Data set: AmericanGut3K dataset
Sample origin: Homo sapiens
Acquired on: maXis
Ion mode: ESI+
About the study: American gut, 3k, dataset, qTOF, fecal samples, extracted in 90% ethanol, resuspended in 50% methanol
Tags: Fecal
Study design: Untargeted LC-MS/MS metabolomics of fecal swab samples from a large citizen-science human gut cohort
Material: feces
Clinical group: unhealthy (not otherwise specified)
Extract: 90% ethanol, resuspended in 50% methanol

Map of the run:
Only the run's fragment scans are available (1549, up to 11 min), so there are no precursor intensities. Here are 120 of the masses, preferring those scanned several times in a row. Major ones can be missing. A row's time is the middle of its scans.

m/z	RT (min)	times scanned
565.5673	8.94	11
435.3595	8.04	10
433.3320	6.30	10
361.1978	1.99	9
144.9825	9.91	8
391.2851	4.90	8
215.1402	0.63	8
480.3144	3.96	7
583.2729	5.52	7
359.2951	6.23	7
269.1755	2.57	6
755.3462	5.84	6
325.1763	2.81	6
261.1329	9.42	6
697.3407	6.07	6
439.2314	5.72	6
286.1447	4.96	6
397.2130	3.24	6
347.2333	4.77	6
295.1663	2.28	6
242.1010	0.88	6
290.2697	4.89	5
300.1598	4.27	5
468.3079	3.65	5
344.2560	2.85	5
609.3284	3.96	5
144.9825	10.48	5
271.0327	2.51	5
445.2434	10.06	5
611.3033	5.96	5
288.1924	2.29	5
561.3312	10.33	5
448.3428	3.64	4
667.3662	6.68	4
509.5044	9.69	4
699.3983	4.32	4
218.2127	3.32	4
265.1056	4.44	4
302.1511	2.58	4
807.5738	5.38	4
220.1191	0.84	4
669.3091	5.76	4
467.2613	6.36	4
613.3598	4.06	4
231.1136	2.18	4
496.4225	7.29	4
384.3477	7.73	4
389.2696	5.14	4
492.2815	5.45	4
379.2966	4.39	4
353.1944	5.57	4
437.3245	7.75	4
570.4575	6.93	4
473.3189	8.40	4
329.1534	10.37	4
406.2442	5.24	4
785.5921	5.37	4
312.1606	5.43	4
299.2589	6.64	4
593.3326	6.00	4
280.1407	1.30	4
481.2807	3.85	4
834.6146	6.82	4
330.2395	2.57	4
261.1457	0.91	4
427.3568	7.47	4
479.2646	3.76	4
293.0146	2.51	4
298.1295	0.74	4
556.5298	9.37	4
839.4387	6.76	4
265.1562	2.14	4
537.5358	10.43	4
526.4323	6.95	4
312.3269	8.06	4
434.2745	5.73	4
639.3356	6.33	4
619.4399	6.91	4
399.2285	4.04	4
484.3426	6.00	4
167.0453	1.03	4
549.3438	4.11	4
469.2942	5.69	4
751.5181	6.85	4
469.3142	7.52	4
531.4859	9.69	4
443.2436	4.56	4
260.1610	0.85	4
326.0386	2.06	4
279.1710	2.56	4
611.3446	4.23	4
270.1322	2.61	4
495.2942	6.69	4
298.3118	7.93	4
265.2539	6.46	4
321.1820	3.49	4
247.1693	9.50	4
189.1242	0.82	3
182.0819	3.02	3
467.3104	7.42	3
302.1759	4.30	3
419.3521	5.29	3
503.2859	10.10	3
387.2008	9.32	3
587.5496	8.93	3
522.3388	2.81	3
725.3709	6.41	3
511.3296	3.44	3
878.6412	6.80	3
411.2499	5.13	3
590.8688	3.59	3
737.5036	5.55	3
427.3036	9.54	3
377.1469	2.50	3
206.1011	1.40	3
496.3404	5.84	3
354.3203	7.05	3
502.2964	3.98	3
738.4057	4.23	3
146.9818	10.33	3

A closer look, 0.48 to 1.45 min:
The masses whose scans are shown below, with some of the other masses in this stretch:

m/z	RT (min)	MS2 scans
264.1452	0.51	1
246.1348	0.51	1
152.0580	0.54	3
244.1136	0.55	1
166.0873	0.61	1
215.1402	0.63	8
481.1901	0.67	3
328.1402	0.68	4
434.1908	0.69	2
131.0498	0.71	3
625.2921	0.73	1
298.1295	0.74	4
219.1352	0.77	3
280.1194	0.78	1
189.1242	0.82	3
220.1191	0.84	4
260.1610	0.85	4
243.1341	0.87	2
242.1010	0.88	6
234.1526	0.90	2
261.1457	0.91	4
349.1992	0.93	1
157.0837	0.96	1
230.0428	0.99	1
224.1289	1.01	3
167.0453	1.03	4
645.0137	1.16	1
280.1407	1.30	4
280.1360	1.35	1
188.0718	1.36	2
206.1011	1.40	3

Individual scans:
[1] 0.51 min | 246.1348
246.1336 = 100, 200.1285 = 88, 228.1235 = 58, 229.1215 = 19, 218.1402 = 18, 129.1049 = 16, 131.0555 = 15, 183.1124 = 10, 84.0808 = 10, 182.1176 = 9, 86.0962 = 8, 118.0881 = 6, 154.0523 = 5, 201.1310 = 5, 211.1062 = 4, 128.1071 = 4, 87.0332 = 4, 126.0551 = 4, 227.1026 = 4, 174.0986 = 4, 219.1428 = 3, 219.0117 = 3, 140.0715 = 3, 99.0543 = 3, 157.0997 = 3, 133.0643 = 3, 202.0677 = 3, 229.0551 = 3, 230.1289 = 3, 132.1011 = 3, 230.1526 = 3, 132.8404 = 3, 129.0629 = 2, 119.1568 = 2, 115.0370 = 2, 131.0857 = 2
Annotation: Tentative composition C11H20NO5+. This scan alone may not settle the call.
Ranked candidates for C11H19NO5 [M+H]+: 2-(4-carboxybutanoylamino)-3-methylpentanoic acid, CCC(C)C(NC(=O)CCCC(=O)O)C(=O)O, p=0.10; 2-(4-carboxybutanoylamino)-4-methylpentanoic acid, CC(C)CC(NC(=O)CCCC(=O)O)C(=O)O, p=0.03; something else, p=0.87
Peak formulas, by exact mass: m/z 246.1336 C11H20NO5+ (precursor); m/z 228.1235 C11H18NO4+ (loss of H2O); m/z 200.1285 C10H18NO3+ (loss of CH2O2); m/z 182.1176 C10H16NO2+ (loss of CH2O2 + H2O); m/z 128.1071 C7H14NO+; m/z 126.0551 C6H8NO2+; m/z 86.0962 C5H12N+; m/z 84.0808 C5H10N+

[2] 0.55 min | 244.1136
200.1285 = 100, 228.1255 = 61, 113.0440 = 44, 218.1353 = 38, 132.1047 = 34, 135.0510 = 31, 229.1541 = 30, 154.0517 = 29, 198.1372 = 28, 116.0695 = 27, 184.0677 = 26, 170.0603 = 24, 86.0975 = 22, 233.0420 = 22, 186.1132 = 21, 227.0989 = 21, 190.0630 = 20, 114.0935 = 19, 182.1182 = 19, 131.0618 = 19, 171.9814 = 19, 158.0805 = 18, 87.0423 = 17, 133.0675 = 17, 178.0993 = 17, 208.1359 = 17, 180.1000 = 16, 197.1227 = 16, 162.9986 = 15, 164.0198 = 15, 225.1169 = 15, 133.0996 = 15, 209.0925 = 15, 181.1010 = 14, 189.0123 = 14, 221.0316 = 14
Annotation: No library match. No formula scored well. Mass differences fit HCl to 208.1359. Low-mass fragments fit 116.0695 C5H10NO2+.

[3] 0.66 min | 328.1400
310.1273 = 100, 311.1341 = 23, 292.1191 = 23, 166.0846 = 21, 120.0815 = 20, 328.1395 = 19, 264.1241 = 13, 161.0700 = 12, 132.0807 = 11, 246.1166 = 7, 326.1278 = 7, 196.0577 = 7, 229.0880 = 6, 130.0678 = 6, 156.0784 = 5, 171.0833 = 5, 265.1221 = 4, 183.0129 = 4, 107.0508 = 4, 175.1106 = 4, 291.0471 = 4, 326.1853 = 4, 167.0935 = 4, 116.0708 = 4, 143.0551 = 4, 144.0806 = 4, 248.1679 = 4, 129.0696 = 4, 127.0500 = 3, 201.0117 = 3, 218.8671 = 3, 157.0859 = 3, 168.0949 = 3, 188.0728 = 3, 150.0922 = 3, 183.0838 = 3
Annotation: Likely formula C15H21NO7 ([M+H]+, ion C15H22NO7+).
Peak formulas, by exact mass: m/z 328.1395 C15H22NO7+ (precursor); m/z 311.1341 C15H21NO6+•; m/z 310.1273 C15H20NO6+ (loss of H2O); m/z 292.1191 C15H18NO5+ (loss of 2 H2O); m/z 264.1241 C14H18NO4+ (loss of CH2O2 + H2O); m/z 175.1106 C12H15O+; m/z 132.0807 C9H10N+; m/z 120.0815 C8H10N+

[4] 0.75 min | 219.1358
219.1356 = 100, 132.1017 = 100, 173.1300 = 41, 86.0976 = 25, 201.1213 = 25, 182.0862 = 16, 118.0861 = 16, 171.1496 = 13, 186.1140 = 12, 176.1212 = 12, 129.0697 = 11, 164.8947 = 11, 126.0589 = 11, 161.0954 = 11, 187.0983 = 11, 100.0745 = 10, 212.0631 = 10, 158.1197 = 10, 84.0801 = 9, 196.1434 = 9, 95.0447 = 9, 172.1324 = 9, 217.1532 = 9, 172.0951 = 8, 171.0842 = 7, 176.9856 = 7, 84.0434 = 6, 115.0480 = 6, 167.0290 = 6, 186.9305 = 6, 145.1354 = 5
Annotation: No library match. No formula scored well. Mass differences fit CH2O2 to 173.1300. Low-mass fragments fit 171.1496 C9H19N2O+, 129.0697 C10H9+, 84.0801 C5H10N+.

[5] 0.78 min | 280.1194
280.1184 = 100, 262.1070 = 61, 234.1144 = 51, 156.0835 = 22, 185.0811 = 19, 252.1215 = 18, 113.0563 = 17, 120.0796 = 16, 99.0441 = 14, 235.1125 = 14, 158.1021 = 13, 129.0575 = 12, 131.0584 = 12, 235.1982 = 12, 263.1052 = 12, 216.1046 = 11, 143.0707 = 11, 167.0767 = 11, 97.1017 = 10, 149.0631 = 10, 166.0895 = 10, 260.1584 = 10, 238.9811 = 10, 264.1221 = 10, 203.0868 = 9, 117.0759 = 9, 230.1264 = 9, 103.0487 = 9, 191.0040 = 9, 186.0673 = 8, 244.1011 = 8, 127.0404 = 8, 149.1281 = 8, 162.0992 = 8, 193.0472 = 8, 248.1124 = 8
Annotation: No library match. No formula scored well. Mass differences fit CH2O2 to 234.1144. Low-mass fragments fit 143.0707 C7H11O3+, 99.0441 C5H7O2+, 97.1017 C7H13+.

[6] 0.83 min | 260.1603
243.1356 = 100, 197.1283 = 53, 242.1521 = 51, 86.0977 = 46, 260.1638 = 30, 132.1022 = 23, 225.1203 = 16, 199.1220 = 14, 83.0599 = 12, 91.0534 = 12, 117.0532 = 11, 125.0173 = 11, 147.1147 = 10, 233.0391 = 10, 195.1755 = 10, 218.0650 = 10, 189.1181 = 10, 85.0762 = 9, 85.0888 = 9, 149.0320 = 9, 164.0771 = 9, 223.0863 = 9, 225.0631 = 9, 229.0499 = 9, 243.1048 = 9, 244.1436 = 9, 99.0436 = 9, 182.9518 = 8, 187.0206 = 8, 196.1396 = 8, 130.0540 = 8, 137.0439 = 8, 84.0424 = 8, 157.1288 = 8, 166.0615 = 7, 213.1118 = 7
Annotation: Tentative composition C11H22N3O4+. This scan alone may not settle the call.

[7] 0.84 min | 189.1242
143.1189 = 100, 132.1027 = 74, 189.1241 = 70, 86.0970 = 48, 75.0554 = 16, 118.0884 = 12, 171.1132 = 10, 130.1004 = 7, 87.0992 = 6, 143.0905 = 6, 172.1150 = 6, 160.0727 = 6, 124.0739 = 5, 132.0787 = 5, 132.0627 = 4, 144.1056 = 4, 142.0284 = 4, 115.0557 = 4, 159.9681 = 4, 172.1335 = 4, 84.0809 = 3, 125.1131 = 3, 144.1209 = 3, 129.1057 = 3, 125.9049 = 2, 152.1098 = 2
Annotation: The ion is C8H17N2O3+. This scan alone may not settle the call.

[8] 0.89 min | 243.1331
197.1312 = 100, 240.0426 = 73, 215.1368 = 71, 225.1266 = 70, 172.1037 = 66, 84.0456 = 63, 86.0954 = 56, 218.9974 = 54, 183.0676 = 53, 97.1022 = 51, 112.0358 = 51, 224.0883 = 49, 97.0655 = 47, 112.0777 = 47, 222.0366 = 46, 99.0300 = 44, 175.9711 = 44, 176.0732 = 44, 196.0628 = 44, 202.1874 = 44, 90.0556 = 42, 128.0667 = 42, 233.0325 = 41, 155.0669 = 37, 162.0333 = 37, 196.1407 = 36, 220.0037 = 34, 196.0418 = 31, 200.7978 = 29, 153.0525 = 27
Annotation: Tentative composition C11H19N2O4+.

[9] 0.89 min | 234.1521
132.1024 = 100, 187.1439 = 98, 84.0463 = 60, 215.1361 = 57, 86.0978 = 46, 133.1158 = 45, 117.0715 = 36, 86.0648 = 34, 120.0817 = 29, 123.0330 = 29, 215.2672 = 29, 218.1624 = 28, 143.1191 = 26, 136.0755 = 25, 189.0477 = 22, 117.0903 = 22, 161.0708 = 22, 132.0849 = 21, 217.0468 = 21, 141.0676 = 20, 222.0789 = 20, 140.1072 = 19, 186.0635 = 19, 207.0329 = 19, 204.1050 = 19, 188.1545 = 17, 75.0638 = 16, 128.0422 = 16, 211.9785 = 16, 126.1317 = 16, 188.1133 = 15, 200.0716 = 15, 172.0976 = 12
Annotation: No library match. No formula scored well. Low-mass fragments fit 132.1024 C6H14NO2+.

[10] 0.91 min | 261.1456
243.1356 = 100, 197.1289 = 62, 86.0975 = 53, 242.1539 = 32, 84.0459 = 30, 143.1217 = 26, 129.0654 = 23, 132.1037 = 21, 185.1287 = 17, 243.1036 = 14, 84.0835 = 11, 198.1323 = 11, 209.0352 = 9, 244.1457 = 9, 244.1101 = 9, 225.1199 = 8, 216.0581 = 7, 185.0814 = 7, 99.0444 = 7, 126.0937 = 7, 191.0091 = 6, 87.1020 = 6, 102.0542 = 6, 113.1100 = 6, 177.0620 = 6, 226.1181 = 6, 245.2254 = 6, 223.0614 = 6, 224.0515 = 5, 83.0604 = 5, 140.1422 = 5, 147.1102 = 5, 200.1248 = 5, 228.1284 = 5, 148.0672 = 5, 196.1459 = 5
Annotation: The ion is C11H21N2O5+. This scan alone may not settle the call.

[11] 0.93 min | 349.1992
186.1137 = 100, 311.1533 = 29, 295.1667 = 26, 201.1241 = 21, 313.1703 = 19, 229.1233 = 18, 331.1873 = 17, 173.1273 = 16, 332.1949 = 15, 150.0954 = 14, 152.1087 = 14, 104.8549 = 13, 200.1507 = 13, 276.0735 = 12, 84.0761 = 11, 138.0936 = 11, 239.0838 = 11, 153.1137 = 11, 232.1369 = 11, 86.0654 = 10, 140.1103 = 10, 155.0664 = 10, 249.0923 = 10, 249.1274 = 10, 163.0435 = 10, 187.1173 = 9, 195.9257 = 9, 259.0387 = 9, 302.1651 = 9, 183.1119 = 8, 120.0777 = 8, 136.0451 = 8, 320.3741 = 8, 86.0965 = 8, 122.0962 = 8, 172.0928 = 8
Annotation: Tentative composition C20H29O5+. The call may need more than this one scan. Much of the strong signal is not assigned to this ion.

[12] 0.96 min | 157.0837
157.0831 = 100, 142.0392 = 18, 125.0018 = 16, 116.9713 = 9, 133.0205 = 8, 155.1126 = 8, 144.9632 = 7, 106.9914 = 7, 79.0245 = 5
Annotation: Tentative composition C6H14NaO3+. The call may need more than this one scan.

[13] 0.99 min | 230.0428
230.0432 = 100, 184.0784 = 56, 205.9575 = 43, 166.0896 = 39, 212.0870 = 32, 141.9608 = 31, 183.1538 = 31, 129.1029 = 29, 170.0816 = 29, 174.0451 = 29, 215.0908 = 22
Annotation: The ion is C10H9NNaO4+. Another ion of the same compound would help confirm this.

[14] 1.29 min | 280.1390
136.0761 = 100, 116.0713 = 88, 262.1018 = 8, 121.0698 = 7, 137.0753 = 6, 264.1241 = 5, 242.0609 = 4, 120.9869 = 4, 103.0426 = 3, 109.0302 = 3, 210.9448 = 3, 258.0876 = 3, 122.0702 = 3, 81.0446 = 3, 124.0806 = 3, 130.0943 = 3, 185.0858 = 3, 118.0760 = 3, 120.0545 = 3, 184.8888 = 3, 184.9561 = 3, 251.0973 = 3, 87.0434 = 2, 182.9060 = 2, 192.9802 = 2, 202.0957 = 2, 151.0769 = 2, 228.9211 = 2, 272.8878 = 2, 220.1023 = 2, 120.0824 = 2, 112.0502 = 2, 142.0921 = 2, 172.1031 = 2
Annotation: Tentative composition C11H22NO7+. This scan alone may not settle the call.
Peak formulas, by exact mass: m/z 136.0761 C8H10NO+; m/z 116.0713 C5H10NO2+

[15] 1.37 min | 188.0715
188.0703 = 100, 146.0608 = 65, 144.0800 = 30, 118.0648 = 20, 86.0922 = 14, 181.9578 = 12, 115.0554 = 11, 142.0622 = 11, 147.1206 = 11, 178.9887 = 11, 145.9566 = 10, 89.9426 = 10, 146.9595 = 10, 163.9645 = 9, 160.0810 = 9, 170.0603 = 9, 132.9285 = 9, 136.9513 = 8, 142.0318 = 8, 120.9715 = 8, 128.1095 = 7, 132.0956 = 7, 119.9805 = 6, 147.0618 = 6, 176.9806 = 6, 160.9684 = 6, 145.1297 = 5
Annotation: The ion is C11H10NO2+.

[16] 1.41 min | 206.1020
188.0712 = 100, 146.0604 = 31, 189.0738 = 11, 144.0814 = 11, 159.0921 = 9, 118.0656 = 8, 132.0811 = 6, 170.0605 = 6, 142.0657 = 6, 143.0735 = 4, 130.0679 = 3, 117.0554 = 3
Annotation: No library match. No formula scored well. Low-mass fragments fit 144.0814 C10H10N+, 132.0811 C9H10N+, 118.0656 C8H8N+.

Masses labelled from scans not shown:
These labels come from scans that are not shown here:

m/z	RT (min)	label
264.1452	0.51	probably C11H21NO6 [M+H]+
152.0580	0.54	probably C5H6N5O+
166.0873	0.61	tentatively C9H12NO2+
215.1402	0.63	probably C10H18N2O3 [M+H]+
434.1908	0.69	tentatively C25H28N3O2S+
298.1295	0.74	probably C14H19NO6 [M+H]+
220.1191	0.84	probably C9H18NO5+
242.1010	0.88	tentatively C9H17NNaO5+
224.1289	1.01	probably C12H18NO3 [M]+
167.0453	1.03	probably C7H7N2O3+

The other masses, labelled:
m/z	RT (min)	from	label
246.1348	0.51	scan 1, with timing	probably [M+H-H2O]+ of the molecule that gives 264.1452 (C11H21NO6)
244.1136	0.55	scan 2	unassigned
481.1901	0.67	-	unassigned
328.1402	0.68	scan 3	probably C15H21NO7 [M+H]+
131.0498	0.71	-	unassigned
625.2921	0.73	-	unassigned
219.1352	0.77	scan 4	unassigned
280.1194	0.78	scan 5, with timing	probably [M+H-H2O]+ of the molecule that gives 298.1295 (C14H19NO6)
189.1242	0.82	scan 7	probably C8H17N2O3+
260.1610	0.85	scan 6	tentatively C11H22N3O4+
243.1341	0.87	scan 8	tentatively C11H19N2O4+
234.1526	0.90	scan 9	unassigned
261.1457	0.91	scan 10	probably C11H21N2O5+
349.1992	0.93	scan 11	tentatively C20H29O5+ (the spectrum may be mixed)
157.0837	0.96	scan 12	tentatively C6H14NaO3+
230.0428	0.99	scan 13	probably C10H9NNaO4+
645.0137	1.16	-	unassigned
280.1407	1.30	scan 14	tentatively C11H22NO7+
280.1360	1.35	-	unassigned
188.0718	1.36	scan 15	probably C11H10NO2+
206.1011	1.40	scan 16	unassigned

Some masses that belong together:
- At 0.51 min, 2 masses probably come from one molecule, C11H21NO6: 264.1452 [M+H]+ and 246.1348 [M+H-H2O]+.
- At 0.74 min, 2 masses probably come from one molecule, C14H19NO6: 298.1295 [M+H]+ and 280.1194 [M+H-H2O]+.